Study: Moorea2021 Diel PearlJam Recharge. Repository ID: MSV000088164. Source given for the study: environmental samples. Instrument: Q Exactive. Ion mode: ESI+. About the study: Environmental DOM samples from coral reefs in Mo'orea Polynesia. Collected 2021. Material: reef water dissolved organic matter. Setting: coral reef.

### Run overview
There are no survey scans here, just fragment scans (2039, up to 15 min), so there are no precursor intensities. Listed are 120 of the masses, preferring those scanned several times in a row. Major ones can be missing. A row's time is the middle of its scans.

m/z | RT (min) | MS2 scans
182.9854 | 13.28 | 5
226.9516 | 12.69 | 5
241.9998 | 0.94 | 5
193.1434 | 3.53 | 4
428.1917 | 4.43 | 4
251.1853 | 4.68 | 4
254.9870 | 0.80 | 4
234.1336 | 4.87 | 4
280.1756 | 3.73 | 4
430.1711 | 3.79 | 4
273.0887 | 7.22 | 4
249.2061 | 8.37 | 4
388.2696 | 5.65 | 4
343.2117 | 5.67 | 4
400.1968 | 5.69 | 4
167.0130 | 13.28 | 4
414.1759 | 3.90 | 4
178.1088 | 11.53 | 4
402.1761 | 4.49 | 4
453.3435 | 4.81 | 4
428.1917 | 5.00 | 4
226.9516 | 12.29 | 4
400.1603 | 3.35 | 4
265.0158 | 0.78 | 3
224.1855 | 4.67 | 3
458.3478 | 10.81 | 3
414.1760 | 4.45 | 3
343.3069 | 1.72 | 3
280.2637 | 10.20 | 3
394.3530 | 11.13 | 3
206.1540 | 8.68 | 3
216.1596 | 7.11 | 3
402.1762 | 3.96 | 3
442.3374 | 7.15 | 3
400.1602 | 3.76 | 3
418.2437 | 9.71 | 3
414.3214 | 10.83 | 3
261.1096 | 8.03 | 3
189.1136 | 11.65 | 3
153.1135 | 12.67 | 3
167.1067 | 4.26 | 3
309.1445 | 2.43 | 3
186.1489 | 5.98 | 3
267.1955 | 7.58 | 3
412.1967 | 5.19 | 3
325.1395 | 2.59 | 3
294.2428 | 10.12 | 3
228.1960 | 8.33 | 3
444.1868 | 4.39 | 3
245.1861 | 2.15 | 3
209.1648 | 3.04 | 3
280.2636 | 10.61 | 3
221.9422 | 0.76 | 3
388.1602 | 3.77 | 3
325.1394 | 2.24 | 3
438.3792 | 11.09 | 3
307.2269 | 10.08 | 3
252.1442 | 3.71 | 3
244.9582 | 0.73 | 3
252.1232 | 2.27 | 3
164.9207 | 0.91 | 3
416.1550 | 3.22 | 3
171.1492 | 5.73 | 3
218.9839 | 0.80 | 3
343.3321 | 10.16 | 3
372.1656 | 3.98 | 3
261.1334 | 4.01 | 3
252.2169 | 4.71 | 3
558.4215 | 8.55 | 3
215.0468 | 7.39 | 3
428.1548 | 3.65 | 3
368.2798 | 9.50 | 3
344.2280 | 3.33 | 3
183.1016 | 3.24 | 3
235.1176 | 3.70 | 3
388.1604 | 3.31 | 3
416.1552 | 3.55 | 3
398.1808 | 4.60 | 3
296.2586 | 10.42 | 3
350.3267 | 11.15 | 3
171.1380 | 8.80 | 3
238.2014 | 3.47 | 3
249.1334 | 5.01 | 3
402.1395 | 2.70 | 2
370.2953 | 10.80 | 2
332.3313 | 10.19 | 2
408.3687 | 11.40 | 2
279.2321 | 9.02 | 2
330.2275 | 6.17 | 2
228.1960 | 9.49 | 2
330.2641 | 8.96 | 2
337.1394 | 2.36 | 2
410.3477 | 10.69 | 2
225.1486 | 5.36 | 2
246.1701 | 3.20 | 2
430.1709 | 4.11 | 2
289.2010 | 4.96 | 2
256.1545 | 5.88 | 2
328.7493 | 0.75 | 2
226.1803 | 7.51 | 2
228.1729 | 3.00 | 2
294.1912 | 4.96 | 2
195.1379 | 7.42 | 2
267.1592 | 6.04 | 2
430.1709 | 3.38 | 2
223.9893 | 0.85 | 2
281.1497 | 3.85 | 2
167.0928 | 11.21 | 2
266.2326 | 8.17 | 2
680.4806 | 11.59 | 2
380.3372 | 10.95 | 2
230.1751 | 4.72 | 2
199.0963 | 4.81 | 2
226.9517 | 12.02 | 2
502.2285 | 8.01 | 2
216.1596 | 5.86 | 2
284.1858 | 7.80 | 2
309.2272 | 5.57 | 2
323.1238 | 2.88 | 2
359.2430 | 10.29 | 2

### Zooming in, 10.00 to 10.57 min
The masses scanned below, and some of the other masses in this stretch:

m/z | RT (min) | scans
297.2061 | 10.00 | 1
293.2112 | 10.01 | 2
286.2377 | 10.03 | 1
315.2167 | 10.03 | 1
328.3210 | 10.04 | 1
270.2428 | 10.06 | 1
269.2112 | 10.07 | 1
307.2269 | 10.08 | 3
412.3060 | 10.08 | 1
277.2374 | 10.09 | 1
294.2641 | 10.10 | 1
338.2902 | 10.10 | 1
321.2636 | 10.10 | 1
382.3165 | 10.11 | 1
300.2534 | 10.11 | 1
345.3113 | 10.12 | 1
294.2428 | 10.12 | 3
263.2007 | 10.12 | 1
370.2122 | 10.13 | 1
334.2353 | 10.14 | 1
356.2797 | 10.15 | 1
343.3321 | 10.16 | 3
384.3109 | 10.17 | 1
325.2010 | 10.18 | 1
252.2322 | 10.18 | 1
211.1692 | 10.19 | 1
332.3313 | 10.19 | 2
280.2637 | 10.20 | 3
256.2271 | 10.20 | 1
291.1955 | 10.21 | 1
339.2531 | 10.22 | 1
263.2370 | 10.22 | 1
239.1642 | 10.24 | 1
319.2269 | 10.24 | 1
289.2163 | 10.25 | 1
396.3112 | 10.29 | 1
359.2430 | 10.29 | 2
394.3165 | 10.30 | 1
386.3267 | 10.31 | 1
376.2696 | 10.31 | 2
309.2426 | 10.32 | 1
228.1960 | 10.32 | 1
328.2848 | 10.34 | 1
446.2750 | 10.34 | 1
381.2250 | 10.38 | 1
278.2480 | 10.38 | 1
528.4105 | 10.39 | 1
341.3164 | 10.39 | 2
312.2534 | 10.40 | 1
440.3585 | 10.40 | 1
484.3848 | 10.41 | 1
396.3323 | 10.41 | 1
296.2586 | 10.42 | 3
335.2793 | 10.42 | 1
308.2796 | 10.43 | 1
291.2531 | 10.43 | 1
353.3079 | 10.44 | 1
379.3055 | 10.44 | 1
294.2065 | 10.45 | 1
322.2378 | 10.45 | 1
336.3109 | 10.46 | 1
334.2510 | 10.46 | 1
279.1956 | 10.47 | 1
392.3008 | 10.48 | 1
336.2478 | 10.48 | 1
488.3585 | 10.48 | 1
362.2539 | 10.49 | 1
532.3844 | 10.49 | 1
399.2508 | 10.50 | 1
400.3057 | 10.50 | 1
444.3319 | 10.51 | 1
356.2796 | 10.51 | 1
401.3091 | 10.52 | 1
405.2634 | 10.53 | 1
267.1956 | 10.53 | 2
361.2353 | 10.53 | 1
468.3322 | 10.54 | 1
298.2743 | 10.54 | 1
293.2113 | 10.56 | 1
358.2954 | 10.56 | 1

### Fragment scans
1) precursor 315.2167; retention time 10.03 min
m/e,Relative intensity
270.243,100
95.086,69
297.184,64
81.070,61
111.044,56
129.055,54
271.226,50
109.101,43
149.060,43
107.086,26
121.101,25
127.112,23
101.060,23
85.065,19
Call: Tentative composition C17H31O5+. This scan alone may not settle the call.
Annotated peaks: 81.070 = C6H9+ | 85.065 = C5H9O+ | 95.086 = C7H11+ | 101.060 = C5H9O2+ | 107.086 = C8H11+ | 109.101 = C8H13+ | 111.044 = C6H7O2+ | 121.101 = C9H13+ | 127.112 = C8H15O+ | 129.055 = C6H9O3+ | 149.060 = C9H9O2+ | 271.226 = C16H31O3+ (loss of CO2)

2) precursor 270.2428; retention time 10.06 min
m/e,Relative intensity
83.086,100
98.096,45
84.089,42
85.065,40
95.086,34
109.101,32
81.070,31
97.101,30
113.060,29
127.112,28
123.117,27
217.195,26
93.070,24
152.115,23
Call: Ion formula C16H32NO2+; adduct and structure open.
Annotated peaks: 81.070 = C6H9+ | 83.086 = C6H11+ | 85.065 = C5H9O+ | 93.070 = C7H9+ | 95.086 = C7H11+ | 97.101 = C7H13+ | 109.101 = C8H13+ | 113.060 = C6H9O2+ | 123.117 = C9H15+ | 127.112 = C8H15O+ | 217.195 = C16H25+ (loss of 2 H2O + NH3)

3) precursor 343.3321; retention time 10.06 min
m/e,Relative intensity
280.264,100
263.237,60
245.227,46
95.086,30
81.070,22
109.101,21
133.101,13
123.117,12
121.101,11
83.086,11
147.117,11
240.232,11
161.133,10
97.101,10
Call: Low-mass fragments fit 133.101 C10H13+, 123.117 C9H15+, 121.101 C9H13+, 109.101 C8H13+, 97.101 C7H13+, 95.086 C7H11+, 83.086 C6H11+, 81.070 C6H9+. Tentative formulas, best first: C20H43N2O2+, score 0.44. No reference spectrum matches.

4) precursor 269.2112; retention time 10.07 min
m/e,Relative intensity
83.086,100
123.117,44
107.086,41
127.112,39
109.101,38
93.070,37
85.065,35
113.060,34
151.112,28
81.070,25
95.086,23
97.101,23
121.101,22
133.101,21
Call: Ion formula C16H29O3+; adduct and structure open.
Annotated peaks: 81.070 = C6H9+ | 83.086 = C6H11+ | 85.065 = C5H9O+ | 93.070 = C7H9+ | 95.086 = C7H11+ | 97.101 = C7H13+ | 107.086 = C8H11+ | 109.101 = C8H13+ | 113.060 = C6H9O2+ | 121.101 = C9H13+ | 123.117 = C9H15+ | 127.112 = C8H15O+ | 133.101 = C10H13+ | 151.112 = C10H15O+

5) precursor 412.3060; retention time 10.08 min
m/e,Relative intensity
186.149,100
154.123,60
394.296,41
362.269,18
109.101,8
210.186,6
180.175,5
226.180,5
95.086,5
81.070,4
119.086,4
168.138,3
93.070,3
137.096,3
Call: Ion C23H42NO5+, likely [M+H]+ of C23H41NO5; structure open.
Annotated peaks: 81.070 = C6H9+ | 95.086 = C7H11+ | 109.101 = C8H13+ | 154.123 = C9H16NO+ | 180.175 = C12H22N+ | 186.149 = C10H20NO2+ | 210.186 = C13H24NO+ | 226.180 = C13H24NO2+ | 362.269 = C22H36NO3+ | 394.296 = C23H40NO4+ (loss of H2O)

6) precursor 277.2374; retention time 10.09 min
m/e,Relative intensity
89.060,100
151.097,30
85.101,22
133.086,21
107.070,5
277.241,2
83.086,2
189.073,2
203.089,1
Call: Ion formula C15H33O4+; adduct and structure open.
Annotated peaks: 85.101 = C6H13+ | 107.070 = C4H11O3+ | 151.097 = C6H15O4+

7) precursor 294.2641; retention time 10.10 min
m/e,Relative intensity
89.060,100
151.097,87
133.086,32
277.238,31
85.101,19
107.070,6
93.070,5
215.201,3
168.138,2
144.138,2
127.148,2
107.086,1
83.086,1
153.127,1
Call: Ion C15H36NO4+, likely [M+NH4]+ of C15H32O4; structure open.
Ranked candidates for C15H32O4 [M+NH4]+: 45% 2-[2-(2-nonoxyethoxy)ethoxy]ethanol, CCCCCCCCCOCCOCCOCCO | 4% 2-[2-[2-(7-methyloctoxy)ethoxy]ethoxy]ethanol, CC(C)CCCCCCOCCOCCOCCO | 51% not listed
Annotated peaks: 85.101 = C6H13+ | 93.070 = C7H9+ | 107.070 = C4H11O3+ | 151.097 = C6H15O4+ | 277.238 = C15H33O4+ (loss of NH3)

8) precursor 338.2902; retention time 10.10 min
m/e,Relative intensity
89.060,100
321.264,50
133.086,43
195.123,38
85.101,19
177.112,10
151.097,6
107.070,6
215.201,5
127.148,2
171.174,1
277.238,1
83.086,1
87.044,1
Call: Ion C17H40NO5+, likely [M+NH4]+ of C17H36O5; structure open.
Ranked candidates for C17H36O5 [M+NH4]+: 34% 2-[2-[2-(2-nonoxyethoxy)ethoxy]ethoxy]ethanol, CCCCCCCCCOCCOCCOCCOCCO | 6% 2-[2-[2-[2-(7-methyloctoxy)ethoxy]ethoxy]ethoxy]ethanol, CC(C)CCCCCCOCCOCCOCCOCCO | 60% not listed
Annotated peaks: 85.101 = C6H13+ | 107.070 = C4H11O3+ | 151.097 = C6H15O4+ | 195.123 = C8H19O5+ | 321.264 = C17H37O5+ (loss of NH3)

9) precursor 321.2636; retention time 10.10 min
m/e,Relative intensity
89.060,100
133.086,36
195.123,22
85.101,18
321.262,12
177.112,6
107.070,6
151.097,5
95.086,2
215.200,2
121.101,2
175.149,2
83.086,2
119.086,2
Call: Elutes with scan 8, and together they fit one molecule, C17H36O5, as [M+NH4]+ there and [M+H]+ here. So this ion is probably C17H37O5+.
Ranked candidates for C17H36O5 [M+H]+: 49% 2-[2-[2-(2-nonoxyethoxy)ethoxy]ethoxy]ethanol, CCCCCCCCCOCCOCCOCCOCCO | 4% 2-[2-[2-[2-(7-methyloctoxy)ethoxy]ethoxy]ethoxy]ethanol, CC(C)CCCCCCOCCOCCOCCOCCO | 4% 2-[2-[2-[2-(2-methyloctoxy)ethoxy]ethoxy]ethoxy]ethanol, CCCCCCC(C)COCCOCCOCCOCCO | 4% 2-[2-[2-[2-(3-methyloctoxy)ethoxy]ethoxy]ethoxy]ethanol, CCCCCC(C)CCOCCOCCOCCOCCO | 3% 2-[2-[2-[2-(6-methyloctoxy)ethoxy]ethoxy]ethoxy]ethanol, CCC(C)CCCCCOCCOCCOCCOCCO | 36% not listed
Annotated peaks: 85.101 = C6H13+ | 107.070 = C4H11O3+ | 151.097 = C6H15O4+ | 195.123 = C8H19O5+ | 321.262 = C17H37O5+ (precursor)

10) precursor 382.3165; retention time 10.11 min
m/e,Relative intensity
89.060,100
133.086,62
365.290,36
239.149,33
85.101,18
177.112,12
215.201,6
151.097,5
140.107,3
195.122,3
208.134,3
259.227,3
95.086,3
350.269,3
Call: Ion C19H44NO6+, likely [M+NH4]+ of C19H40O6; structure open. Likely class: Organooxygen compounds.
Annotated peaks: 85.101 = C6H13+ | 89.060 = C4H9O2+ | 133.086 = C6H13O3+ | 151.097 = C6H15O4+ | 177.112 = C8H17O4+ | 239.149 = C10H23O6+ | 365.290 = C19H41O6+ (loss of NH3)

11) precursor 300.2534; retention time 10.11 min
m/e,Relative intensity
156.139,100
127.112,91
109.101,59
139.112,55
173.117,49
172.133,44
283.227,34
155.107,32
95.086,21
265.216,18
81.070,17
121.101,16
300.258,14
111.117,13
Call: Ion formula C17H34NO3+; adduct and structure open.
Annotated peaks: 81.070 = C6H9+ | 95.086 = C7H11+ | 109.101 = C8H13+ | 111.117 = C8H15+ | 121.101 = C9H13+ | 127.112 = C8H15O+ | 139.112 = C9H15O+ | 155.107 = C9H15O2+ | 156.139 = C9H18NO+ | 172.133 = C9H18NO2+ | 173.117 = C9H17O3+ | 265.216 = C17H29O2+ (loss of H2O + NH3) | 283.227 = C17H31O3+ (loss of NH3)

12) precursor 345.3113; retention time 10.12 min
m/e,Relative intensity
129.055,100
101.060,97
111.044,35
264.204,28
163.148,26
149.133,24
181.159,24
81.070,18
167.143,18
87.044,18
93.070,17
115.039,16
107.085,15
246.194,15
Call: Tentative formulas, best first: C19H41N2O3+, score 0.57. Assuming C19H41N2O3+: assigned ions: 181.159 C12H21O+, 167.143 C11H19O+, 163.148 C12H19+, 149.133 C11H17+, 129.055 C6H9O3+, 115.039 C5H7O3+, 111.044 C6H7O2+, 107.085 C8H11+, 101.060 C5H9O2+, 93.070 C7H9+, 87.044 C4H7O2+, 81.070 C6H9+. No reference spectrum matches.

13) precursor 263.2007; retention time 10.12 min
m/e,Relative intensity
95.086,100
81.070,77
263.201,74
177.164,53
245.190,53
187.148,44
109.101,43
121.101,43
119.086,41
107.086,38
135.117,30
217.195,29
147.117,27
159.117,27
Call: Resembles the [M+H-H2O]+ spectrum of 5-hydroxyculmorin (CC1(C)C(O)CCC2(C)C3C(O)CC2(C)C(O)C31, m/z 237.1849); the precursor differs by +C2H2. That gives C17H27O2+. Suggests C2H2 more (two carbons and a double bond). The formula is firmer than the structure.
Annotated peaks: 81.070 = C6H9+ | 95.086 = C7H11+ | 107.086 = C8H11+ | 109.101 = C8H13+ | 119.086 = C9H11+ | 121.101 = C9H13+ | 135.117 = C10H15+ | 147.117 = C11H15+ | 159.117 = C12H15+ | 177.164 = C13H21+ (loss of C4H6O2) | 187.148 = C14H19+ (loss of C3H8O2) | 217.195 = C16H25+ (loss of CH2O2) | 245.190 = C17H25O+ (loss of H2O) | 263.201 = C17H27O2+ (precursor)

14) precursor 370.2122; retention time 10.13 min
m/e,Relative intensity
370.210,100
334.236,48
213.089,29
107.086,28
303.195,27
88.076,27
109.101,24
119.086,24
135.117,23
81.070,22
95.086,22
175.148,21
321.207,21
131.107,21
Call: Precursor loses HCl to 334.236. Low-mass fragments fit 135.117 C10H15+, 131.107 C7H15O2+, 119.086 C9H11+, 109.101 C8H13+, 107.086 C8H11+, 95.086 C7H11+, 88.076 C4H10NO+, 81.070 C6H9+. No confident formula. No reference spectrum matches.

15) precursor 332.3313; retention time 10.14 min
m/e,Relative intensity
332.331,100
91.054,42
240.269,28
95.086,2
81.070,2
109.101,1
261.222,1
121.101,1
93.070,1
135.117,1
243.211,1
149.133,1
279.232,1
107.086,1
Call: Ion formula C23H42N+; adduct and structure open.
Annotated peaks: 91.054 = C7H7+ | 95.086 = C7H11+ | 240.269 = C16H34N+ (loss of C7H8) | 332.331 = C23H42N+ (precursor)

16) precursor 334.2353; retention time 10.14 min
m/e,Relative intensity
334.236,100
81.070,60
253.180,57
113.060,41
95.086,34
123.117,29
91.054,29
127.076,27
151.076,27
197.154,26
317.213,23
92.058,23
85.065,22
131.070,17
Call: Low-mass fragments fit 131.070 C6H11O3+, 127.076 C7H11O2+, 123.117 C9H15+, 113.060 C6H9O2+, 95.086 C7H11+, 91.054 C7H7+, 85.065 C5H9O+, 81.070 C6H9+. Possible markers: 91.054 (benzyl or tropylium). No confident formula. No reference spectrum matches.

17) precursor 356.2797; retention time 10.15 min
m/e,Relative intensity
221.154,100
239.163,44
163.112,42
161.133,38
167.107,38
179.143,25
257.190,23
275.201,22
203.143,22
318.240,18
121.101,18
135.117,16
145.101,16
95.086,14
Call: Ion C20H38NO4+, likely [M+NH4]+ of C20H34O4; structure open.
Annotated peaks: 95.086 = C7H11+ | 121.101 = C9H13+ | 135.117 = C10H15+ | 145.101 = C11H13+ | 161.133 = C12H17+ | 163.112 = C11H15O+ | 167.107 = C10H15O2+ | 179.143 = C12H19O+ | 257.190 = C18H25O+ | 275.201 = C18H27O2+

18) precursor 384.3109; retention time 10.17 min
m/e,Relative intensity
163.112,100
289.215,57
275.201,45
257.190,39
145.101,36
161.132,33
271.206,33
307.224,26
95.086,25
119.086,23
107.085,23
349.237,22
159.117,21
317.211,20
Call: Tentative composition C22H42NO4+.
Annotated peaks: 95.086 = C7H11+ | 107.085 = C8H11+ | 119.086 = C9H11+ | 145.101 = C11H13+ | 159.117 = C12H15+ | 161.132 = C12H17+ | 163.112 = C11H15O+ | 271.206 = C19H27O+ | 289.215 = C19H29O2+

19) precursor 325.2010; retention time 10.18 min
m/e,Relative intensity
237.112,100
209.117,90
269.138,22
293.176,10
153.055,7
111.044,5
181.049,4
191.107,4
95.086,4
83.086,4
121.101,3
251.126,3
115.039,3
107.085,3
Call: Ion C18H29O5+, likely [M+H]+ of C18H28O5; structure open.
Annotated peaks: 83.086 = C6H11+ | 95.086 = C7H11+ | 111.044 = C6H7O2+ | 153.055 = C8H9O3+ | 181.049 = C9H9O4+ | 191.107 = C12H15O2+ | 209.117 = C12H17O3+ | 237.112 = C13H17O4+ (loss of C5H12O) | 269.138 = C14H21O5+ (loss of C4H8) | 293.176 = C17H25O4+ (loss of CH4O)

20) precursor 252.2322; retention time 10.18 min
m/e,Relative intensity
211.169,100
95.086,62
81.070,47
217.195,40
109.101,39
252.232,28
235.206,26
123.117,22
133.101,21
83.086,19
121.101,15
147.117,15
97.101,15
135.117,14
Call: Ion formula C16H30NO+; adduct and structure open.
Annotated peaks: 81.070 = C6H9+ | 83.086 = C6H11+ | 95.086 = C7H11+ | 97.101 = C7H13+ | 109.101 = C8H13+ | 121.101 = C9H13+ | 123.117 = C9H15+ | 133.101 = C10H13+ | 135.117 = C10H15+ | 217.195 = C16H25+ (loss of H2O + NH3) | 235.206 = C16H27O+ (loss of NH3) | 252.232 = C16H30NO+ (precursor)

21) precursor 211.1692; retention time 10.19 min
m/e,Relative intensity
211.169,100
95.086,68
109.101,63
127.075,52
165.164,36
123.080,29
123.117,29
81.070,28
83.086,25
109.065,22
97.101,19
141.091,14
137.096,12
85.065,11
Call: Ion formula C13H23O2+; adduct and structure open.
Annotated peaks: 81.070 = C6H9+ | 83.086 = C6H11+ | 85.065 = C5H9O+ | 95.086 = C7H11+ | 97.101 = C7H13+ | 109.065 = C7H9O+ | 109.101 = C8H13+ | 123.080 = C8H11O+ (loss of C5H12O) | 123.117 = C9H15+ (loss of C4H8O2) | 127.075 = C7H11O2+ (loss of C6H12) | 137.096 = C9H13O+ (loss of C4H10O) | 141.091 = C8H13O2+ (loss of C5H10) | 165.164 = C12H21+ (loss of CH2O2) | 211.169 = C13H23O2+ (precursor)

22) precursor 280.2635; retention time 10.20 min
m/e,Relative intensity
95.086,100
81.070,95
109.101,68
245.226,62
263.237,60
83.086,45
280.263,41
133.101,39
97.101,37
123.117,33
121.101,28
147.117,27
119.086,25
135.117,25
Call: Ion formula C18H34NO+; adduct and structure open.
Annotated peaks: 81.070 = C6H9+ | 83.086 = C6H11+ | 95.086 = C7H11+ | 97.101 = C7H13+ | 109.101 = C8H13+ | 119.086 = C9H11+ | 121.101 = C9H13+ | 123.117 = C9H15+ | 133.101 = C10H13+ | 135.117 = C10H15+ | 147.117 = C11H15+ | 245.226 = C18H29+ (loss of H2O + NH3) | 263.237 = C18H31O+ (loss of NH3) | 280.263 = C18H34NO+ (precursor)

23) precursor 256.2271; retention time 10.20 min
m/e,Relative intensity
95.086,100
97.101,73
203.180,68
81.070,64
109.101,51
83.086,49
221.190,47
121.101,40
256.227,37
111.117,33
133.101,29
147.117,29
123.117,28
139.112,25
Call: Ion formula C15H30NO2+; adduct and structure open.
Annotated peaks: 81.070 = C6H9+ | 83.086 = C6H11+ | 95.086 = C7H11+ | 97.101 = C7H13+ | 109.101 = C8H13+ | 111.117 = C8H15+ | 121.101 = C9H13+ | 123.117 = C9H15+ | 133.101 = C10H13+ | 139.112 = C9H15O+ | 203.180 = C15H23+ (loss of 2 H2O + NH3) | 221.190 = C15H25O+ (loss of H2O + NH3) | 256.227 = C15H30NO2+ (precursor)

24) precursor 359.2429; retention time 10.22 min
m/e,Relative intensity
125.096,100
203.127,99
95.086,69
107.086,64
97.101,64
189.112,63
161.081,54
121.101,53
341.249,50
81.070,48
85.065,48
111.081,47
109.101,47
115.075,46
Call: Tentative composition C19H35O6+.
Annotated peaks: 81.070 = C6H9+ | 85.065 = C5H9O+ | 95.086 = C7H11+ | 97.101 = C7H13+ | 107.086 = C8H11+ | 109.101 = C8H13+ | 111.081 = C7H11O+ | 115.075 = C6H11O2+ | 121.101 = C9H13+ | 125.096 = C8H13O+ | 161.081 = C7H13O4+ | 189.112 = C9H17O4+ | 203.127 = C10H19O4+

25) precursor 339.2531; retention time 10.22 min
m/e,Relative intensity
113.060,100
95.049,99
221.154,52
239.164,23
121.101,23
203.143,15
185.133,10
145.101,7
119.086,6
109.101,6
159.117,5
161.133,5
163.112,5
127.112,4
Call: Elutes with scan 17, and the two masses fit one molecule, C20H34O4, as [M+NH4]+ there and [M+H]+ here. So this ion is probably C20H35O4+.
Annotated peaks: 95.049 = C6H7O+ | 109.101 = C8H13+ | 113.060 = C6H9O2+ | 119.086 = C9H11+ | 121.101 = C9H13+ | 145.101 = C11H13+ | 159.117 = C12H15+ | 161.133 = C12H17+ | 163.112 = C11H15O+ | 185.133 = C14H17+ | 221.154 = C14H21O2+ | 239.164 = C14H23O3+

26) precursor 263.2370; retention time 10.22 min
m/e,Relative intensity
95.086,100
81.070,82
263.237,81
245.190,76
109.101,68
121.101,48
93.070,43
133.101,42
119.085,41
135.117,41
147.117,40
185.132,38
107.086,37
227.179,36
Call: Ion formula C18H31O+; adduct and structure open.
Annotated peaks: 81.070 = C6H9+ | 93.070 = C7H9+ | 95.086 = C7H11+ | 107.086 = C8H11+ | 109.101 = C8H13+ | 119.085 = C9H11+ | 121.101 = C9H13+ | 133.101 = C10H13+ | 135.117 = C10H15+ | 147.117 = C11H15+ | 263.237 = C18H31O+ (precursor)

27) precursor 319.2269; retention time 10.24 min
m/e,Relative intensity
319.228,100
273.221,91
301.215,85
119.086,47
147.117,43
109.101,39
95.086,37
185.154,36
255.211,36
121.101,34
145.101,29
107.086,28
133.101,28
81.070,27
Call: Ion formula C20H31O3+; adduct and structure open.
Ranked candidates: 6% C=C1CCC2C(C)(C(=O)O)CCCC2(C)C1CCC(=CCO)CO as [M+H-H2O]+ | 4% 7alpha-Hydroxykaur-16-en-19-oic acid, C=C1CC23CC1CCC2C1(C)CCCC(C)(C(=O)O)C1CC3O as [M+H]+ | 4% Steviol, C=C1CC23CCC4C(C)(C(=O)O)CCCC4(C)C2CCC1(O)C3 as [M+H]+ | 86% not listed
Annotated peaks: 81.070 = C6H9+ | 95.086 = C7H11+ | 107.086 = C8H11+ | 109.101 = C8H13+ | 119.086 = C9H11+ | 121.101 = C9H13+ | 133.101 = C10H13+ | 145.101 = C11H13+ | 147.117 = C11H15+ | 185.154 = C11H21O2+ | 255.211 = C19H27+ (loss of CH2O2 + H2O) | 273.221 = C19H29O+ (loss of CH2O2) | 319.228 = C20H31O3+ (precursor)

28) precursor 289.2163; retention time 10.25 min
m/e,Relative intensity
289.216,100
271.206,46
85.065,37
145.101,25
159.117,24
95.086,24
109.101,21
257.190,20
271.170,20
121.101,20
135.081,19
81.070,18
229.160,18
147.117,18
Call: Ion formula C19H29O2+; adduct and structure open.
Annotated peaks: 81.070 = C6H9+ | 85.065 = C5H9O+ | 95.086 = C7H11+ | 109.101 = C8H13+ | 121.101 = C9H13+ | 135.081 = C9H11O+ | 145.101 = C11H13+ | 147.117 = C11H15+ | 159.117 = C12H15+ | 229.160 = C16H21O+ (loss of C3H8O) | 257.190 = C18H25O+ (loss of CH4O) | 271.206 = C19H27O+ (loss of H2O) | 289.216 = C19H29O2+ (precursor)

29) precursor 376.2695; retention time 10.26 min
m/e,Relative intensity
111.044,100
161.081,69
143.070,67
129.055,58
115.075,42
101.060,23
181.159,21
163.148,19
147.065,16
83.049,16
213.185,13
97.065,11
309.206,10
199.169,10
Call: Ion formula C19H38NO6+; adduct and structure open.
Annotated peaks: 83.049 = C5H7O+ | 97.065 = C6H9O+ | 101.060 = C5H9O2+ | 111.044 = C6H7O2+ | 115.075 = C6H11O2+ | 129.055 = C6H9O3+ | 143.070 = C7H11O3+ | 147.065 = C6H11O4+ | 161.081 = C7H13O4+ | 163.148 = C12H19+ | 181.159 = C12H21O+ | 199.169 = C12H23O2+ | 213.185 = C13H25O2+ | 309.206 = C18H29O4+

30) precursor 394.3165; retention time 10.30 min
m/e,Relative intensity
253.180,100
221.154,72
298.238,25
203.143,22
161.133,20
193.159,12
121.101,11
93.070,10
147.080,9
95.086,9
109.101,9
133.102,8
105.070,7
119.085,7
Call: Low-mass fragments fit 161.133 C12H17+, 133.102 C10H13+, 121.101 C9H13+, 119.085 C9H11+, 109.101 C8H13+, 105.070 C8H9+, 95.086 C7H11+, 93.070 C7H9+. Tentative formulas, best first: C20H44NO6+, score 0.30. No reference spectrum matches.

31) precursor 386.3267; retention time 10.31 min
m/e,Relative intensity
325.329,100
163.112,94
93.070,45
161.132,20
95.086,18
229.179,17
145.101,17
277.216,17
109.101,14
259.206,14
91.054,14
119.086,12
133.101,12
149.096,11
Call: Tentative composition C22H44NO4+.
Annotated peaks: 91.054 = C7H7+ | 93.070 = C7H9+ | 95.086 = C7H11+ | 109.101 = C8H13+ | 119.086 = C9H11+ | 133.101 = C10H13+ | 145.101 = C11H13+ | 149.096 = C10H13O+ | 161.132 = C12H17+ | 163.112 = C11H15O+ | 229.179 = C13H25O3+

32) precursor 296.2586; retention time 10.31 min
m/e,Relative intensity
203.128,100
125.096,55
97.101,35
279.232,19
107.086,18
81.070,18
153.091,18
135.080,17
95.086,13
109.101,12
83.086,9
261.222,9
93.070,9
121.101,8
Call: Ion formula C18H34NO2+; adduct and structure open.
Annotated peaks: 81.070 = C6H9+ | 83.086 = C6H11+ | 93.070 = C7H9+ | 95.086 = C7H11+ | 97.101 = C7H13+ | 107.086 = C8H11+ | 109.101 = C8H13+ | 121.101 = C9H13+ | 125.096 = C8H13O+ | 135.080 = C9H11O+ | 153.091 = C9H13O2+ | 261.222 = C18H29O+ (loss of H2O + NH3) | 279.232 = C18H31O2+ (loss of NH3)

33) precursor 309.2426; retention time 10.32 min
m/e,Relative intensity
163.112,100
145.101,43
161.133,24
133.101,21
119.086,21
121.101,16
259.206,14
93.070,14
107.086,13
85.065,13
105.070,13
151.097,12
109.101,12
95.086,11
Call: Ion formula C19H33O3+; adduct and structure open.
Annotated peaks: 85.065 = C5H9O+ | 93.070 = C7H9+ | 95.086 = C7H11+ | 105.070 = C8H9+ | 107.086 = C8H11+ | 109.101 = C8H13+ | 119.086 = C9H11+ | 121.101 = C9H13+ | 133.101 = C10H13+ | 145.101 = C11H13+ | 161.133 = C12H17+ | 163.112 = C11H15O+ | 259.206 = C18H27O+

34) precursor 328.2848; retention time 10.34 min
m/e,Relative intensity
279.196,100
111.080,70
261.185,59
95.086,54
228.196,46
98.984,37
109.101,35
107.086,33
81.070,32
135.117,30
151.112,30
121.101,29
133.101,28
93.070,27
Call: Tentative composition C19H38NO3+.
Annotated peaks: 81.070 = C6H9+ | 93.070 = C7H9+ | 95.086 = C7H11+ | 107.086 = C8H11+ | 109.101 = C8H13+ | 111.080 = C7H11O+ | 121.101 = C9H13+ | 133.101 = C10H13+ | 135.117 = C10H15+ | 151.112 = C10H15O+ | 228.196 = C13H26NO2+

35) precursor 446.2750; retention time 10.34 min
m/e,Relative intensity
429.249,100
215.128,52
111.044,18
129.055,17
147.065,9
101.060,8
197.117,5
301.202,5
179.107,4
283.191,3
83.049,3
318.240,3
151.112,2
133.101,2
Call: Ion formula C22H40NO8+; adduct and structure open.
Annotated peaks: 101.060 = C5H9O2+ | 111.044 = C6H7O2+ | 129.055 = C6H9O3+ | 147.065 = C6H11O4+ | 179.107 = C11H15O2+ | 197.117 = C11H17O3+ | 215.128 = C11H19O4+ | 301.202 = C16H29O5+ | 429.249 = C22H37O8+ (loss of NH3)

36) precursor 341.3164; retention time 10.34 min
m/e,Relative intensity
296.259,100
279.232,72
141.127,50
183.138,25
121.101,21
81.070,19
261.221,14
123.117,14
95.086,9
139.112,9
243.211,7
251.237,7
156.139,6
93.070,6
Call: Tentative composition C20H41N2O2+. Another ion of the same compound would help confirm this.
Annotated peaks: 81.070 = C6H9+ | 93.070 = C7H9+ | 95.086 = C7H11+ | 121.101 = C9H13+ | 123.117 = C9H15+ | 139.112 = C9H15O+ | 141.127 = C9H17O+ | 156.139 = C9H18NO+ | 183.138 = C11H19O2+ | 251.237 = C17H31O+ (loss of C3H10N2O) | 296.259 = C18H34NO2+ (loss of C2H7N)

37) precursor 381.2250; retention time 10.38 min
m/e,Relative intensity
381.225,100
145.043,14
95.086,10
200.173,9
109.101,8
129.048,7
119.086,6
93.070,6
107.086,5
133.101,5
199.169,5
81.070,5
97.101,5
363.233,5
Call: Ion C19H34NaO6+, likely [M+Na]+ of C19H34O6; structure open. Likely class: Fatty Acyls. Another ion of the same compound would help confirm this.
Annotated peaks: 81.070 = C6H9+ | 93.070 = C7H9+ | 95.086 = C7H11+ | 97.101 = C7H13+ | 107.086 = C8H11+ | 109.101 = C8H13+ | 119.086 = C9H11+ | 133.101 = C10H13+ | 199.169 = C12H23O2+ | 381.225 = C19H34NaO6+ (precursor)

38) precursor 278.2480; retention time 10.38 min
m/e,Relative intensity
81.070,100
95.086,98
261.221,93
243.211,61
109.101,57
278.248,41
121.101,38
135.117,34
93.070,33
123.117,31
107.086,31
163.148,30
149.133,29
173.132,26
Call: Ion formula C18H32NO+; adduct and structure open.
Annotated peaks: 81.070 = C6H9+ | 93.070 = C7H9+ | 95.086 = C7H11+ | 107.086 = C8H11+ | 109.101 = C8H13+ | 121.101 = C9H13+ | 123.117 = C9H15+ | 135.117 = C10H15+ | 149.133 = C11H17+ | 163.148 = C12H19+ | 243.211 = C18H27+ (loss of H2O + NH3) | 261.221 = C18H29O+ (loss of NH3) | 278.248 = C18H32NO+ (precursor)

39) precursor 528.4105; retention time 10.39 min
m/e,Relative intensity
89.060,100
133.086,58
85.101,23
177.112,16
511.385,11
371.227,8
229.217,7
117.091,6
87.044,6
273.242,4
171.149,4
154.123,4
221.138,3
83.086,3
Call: [M+NH4]+ of C26H54O9; a weak lead is CCCCCCCCCCOCCOCCOCCOCCOCCOCCOCCOCCO or something close to it.
Annotated peaks: 85.101 = C6H13+ | 87.044 = C4H7O2+ | 89.060 = C4H9O2+ | 117.091 = C6H13O2+ | 133.086 = C6H13O3+ | 154.123 = C9H16NO+ | 177.112 = C8H17O4+ | 229.217 = C14H29O2+ | 273.242 = C16H33O3+ | 371.227 = C16H35O9+ | 511.385 = C26H55O9+ (loss of NH3)

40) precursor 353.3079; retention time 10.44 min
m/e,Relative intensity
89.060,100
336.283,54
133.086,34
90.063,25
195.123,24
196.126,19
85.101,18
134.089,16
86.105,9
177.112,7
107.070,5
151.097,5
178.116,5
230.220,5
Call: Low-mass fragments fit 151.097 C6H15O4+, 133.086 C6H13O3+, 107.070 C4H11O3+, 89.060 C4H9O2+, 85.101 C6H13+. Possible markers: 133.086 (polyethylene glycol unit), 89.060 (polyethylene glycol unit). No confident formula. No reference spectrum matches.

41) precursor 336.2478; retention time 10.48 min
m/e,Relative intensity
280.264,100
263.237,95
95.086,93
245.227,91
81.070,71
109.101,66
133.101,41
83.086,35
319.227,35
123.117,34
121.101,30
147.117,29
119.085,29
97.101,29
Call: Low-mass fragments fit 147.117 C11H15+, 133.101 C10H13+, 123.117 C9H15+, 121.101 C9H13+, 119.085 C9H11+, 109.101 C8H13+, 97.101 C7H13+, 95.086 C7H11+, 83.086 C6H11+, 81.070 C6H9+. No confident formula. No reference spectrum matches.

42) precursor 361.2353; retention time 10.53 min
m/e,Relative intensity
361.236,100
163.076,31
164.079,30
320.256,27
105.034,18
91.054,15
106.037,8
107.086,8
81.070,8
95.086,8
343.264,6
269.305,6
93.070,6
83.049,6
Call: Tentative composition C20H34NaO4+.
Ranked candidates for C20H34O4 [M+Na]+: 11% aphidicolin, CC1(CO)C(O)CCC2(C)C1CCC1CC3CC12CCC3(O)CO | 89% not listed
Annotated peaks: 81.070 = C6H9+ | 83.049 = C5H7O+ | 91.054 = C7H7+ | 93.070 = C7H9+ | 95.086 = C7H11+ | 105.034 = C7H5O+ | 107.086 = C8H11+ | 163.076 = C10H11O2+ | 361.236 = C20H34NaO4+ (precursor)

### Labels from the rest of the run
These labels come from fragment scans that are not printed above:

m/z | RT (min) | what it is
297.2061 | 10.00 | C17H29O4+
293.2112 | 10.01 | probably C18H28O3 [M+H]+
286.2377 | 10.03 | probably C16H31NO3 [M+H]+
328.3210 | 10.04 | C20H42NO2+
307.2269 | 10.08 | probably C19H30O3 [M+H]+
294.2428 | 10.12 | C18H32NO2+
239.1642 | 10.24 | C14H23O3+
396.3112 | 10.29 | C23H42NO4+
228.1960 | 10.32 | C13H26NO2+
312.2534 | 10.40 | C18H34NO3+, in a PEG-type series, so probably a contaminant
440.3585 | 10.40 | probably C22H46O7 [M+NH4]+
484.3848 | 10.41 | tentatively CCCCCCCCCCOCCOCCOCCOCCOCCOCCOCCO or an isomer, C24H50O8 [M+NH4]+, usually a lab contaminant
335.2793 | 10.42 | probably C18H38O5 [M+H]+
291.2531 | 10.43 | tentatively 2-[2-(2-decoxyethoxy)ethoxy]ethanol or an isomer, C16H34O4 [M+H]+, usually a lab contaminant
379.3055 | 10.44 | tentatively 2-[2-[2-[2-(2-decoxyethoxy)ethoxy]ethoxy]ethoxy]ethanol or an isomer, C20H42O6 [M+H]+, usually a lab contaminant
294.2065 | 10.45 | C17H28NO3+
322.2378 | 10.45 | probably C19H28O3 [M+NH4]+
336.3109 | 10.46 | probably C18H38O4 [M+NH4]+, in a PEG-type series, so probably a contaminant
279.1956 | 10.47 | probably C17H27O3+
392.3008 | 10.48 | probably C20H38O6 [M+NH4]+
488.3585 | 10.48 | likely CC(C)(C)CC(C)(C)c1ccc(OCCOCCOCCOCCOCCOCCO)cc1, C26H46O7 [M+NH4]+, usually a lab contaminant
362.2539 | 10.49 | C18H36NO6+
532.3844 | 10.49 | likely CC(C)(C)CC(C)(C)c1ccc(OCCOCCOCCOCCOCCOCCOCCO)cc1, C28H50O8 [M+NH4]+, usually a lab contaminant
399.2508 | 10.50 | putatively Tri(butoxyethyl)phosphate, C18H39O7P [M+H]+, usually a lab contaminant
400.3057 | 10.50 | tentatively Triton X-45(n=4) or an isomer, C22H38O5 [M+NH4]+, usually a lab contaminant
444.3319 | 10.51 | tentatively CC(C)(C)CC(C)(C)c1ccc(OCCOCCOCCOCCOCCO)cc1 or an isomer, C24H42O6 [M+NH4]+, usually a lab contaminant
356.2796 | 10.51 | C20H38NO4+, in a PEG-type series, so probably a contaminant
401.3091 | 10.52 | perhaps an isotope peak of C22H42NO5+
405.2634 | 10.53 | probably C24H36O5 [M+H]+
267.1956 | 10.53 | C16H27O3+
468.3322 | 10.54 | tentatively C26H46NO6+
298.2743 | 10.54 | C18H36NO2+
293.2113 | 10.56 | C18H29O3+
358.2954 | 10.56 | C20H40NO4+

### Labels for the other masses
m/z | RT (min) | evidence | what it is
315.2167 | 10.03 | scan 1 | tentatively C17H31O5+
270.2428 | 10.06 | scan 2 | C16H32NO2+
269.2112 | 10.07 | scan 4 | C16H29O3+
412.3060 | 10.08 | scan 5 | probably C23H41NO5 [M+H]+
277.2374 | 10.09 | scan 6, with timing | probably [M+H]+ of the molecule that gives 294.2641 (C15H32O4)
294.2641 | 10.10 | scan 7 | probably C15H32O4 [M+NH4]+
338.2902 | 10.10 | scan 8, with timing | probably [M+NH4]+ of the molecule that gives 321.2636 (C17H36O5)
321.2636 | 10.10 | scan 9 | probably C17H36O5 [M+H]+
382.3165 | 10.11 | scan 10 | probably C19H40O6 [M+NH4]+
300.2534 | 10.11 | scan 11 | C17H34NO3+
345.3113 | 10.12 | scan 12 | unassigned
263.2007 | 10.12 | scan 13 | C17H27O2+
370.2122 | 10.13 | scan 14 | unassigned
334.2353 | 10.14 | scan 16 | unassigned
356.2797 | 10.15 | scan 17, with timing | probably [M+NH4]+ of the molecule that gives 339.2531 (C20H34O4)
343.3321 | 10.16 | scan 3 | unassigned
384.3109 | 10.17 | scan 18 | tentatively C22H42NO4+
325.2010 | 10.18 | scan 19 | probably C18H28O5 [M+H]+
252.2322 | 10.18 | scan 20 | C16H30NO+
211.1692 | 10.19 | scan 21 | C13H23O2+
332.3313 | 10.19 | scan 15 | C23H42N+
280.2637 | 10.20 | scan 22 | C18H34NO+
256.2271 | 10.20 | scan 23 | C15H30NO2+
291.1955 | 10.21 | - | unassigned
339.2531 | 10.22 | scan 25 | probably C20H34O4 [M+H]+
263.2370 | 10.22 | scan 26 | C18H31O+
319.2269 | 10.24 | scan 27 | C20H31O3+
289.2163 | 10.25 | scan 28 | C19H29O2+
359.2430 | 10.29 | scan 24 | tentatively C19H35O6+
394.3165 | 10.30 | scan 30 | unassigned
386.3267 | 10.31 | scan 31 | tentatively C22H44NO4+
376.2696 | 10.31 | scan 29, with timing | probably [M+NH4]+ of the molecule that gives 381.2250 (C19H34O6)
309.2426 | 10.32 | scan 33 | C19H33O3+
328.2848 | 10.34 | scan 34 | tentatively C19H38NO3+
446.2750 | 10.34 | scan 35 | C22H40NO8+
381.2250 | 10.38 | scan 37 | probably C19H34O6 [M+Na]+
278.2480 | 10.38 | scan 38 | C18H32NO+
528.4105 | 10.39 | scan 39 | tentatively CCCCCCCCCCOCCOCCOCCOCCOCCOCCOCCOCCO or an isomer, C26H54O9 [M+NH4]+, usually a lab contaminant
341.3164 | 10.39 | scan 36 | tentatively C20H41N2O2+
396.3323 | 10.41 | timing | probably [M+NH4]+ of the molecule that gives 379.3055 (C20H42O6), usually a lab contaminant
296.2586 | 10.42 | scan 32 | C18H34NO2+
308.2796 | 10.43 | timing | probably [M+NH4]+ of the molecule that gives 291.2531 (tentatively 2-[2-(2-decoxyethoxy)ethoxy]ethanol or an isomer), usually a lab contaminant
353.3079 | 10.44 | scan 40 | unassigned
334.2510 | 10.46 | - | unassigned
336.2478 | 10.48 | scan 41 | unassigned
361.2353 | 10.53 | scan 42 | tentatively C20H34NaO4+

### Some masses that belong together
- At 10.10 min, 2 masses probably come from one molecule, C15H32O4: 294.2641 [M+NH4]+ and 277.2374 [M+H]+.
- At 10.10 min, 2 masses probably come from one molecule, C17H36O5: 321.2636 [M+H]+ and 338.2902 [M+NH4]+.
- At 10.22 min, 2 masses probably come from one molecule, C20H34O4: 339.2531 [M+H]+ and 356.2797 [M+NH4]+.
- At 10.38 min, 2 masses probably come from one molecule, C19H34O6: 381.2250 [M+Na]+ and 376.2696 [M+NH4]+.
- At 10.43 min, 2 masses probably come from one molecule, tentatively 2-[2-(2-decoxyethoxy)ethoxy]ethanol or an isomer (C16H34O4), usually a lab contaminant: 291.2531 [M+H]+ and 308.2796 [M+NH4]+.
- At 10.44 min, 2 masses probably come from one molecule, tentatively 2-[2-[2-[2-(2-decoxyethoxy)ethoxy]ethoxy]ethoxy]ethanol or an isomer (C20H42O6), usually a lab contaminant: 379.3055 [M+H]+ and 396.3323 [M+NH4]+.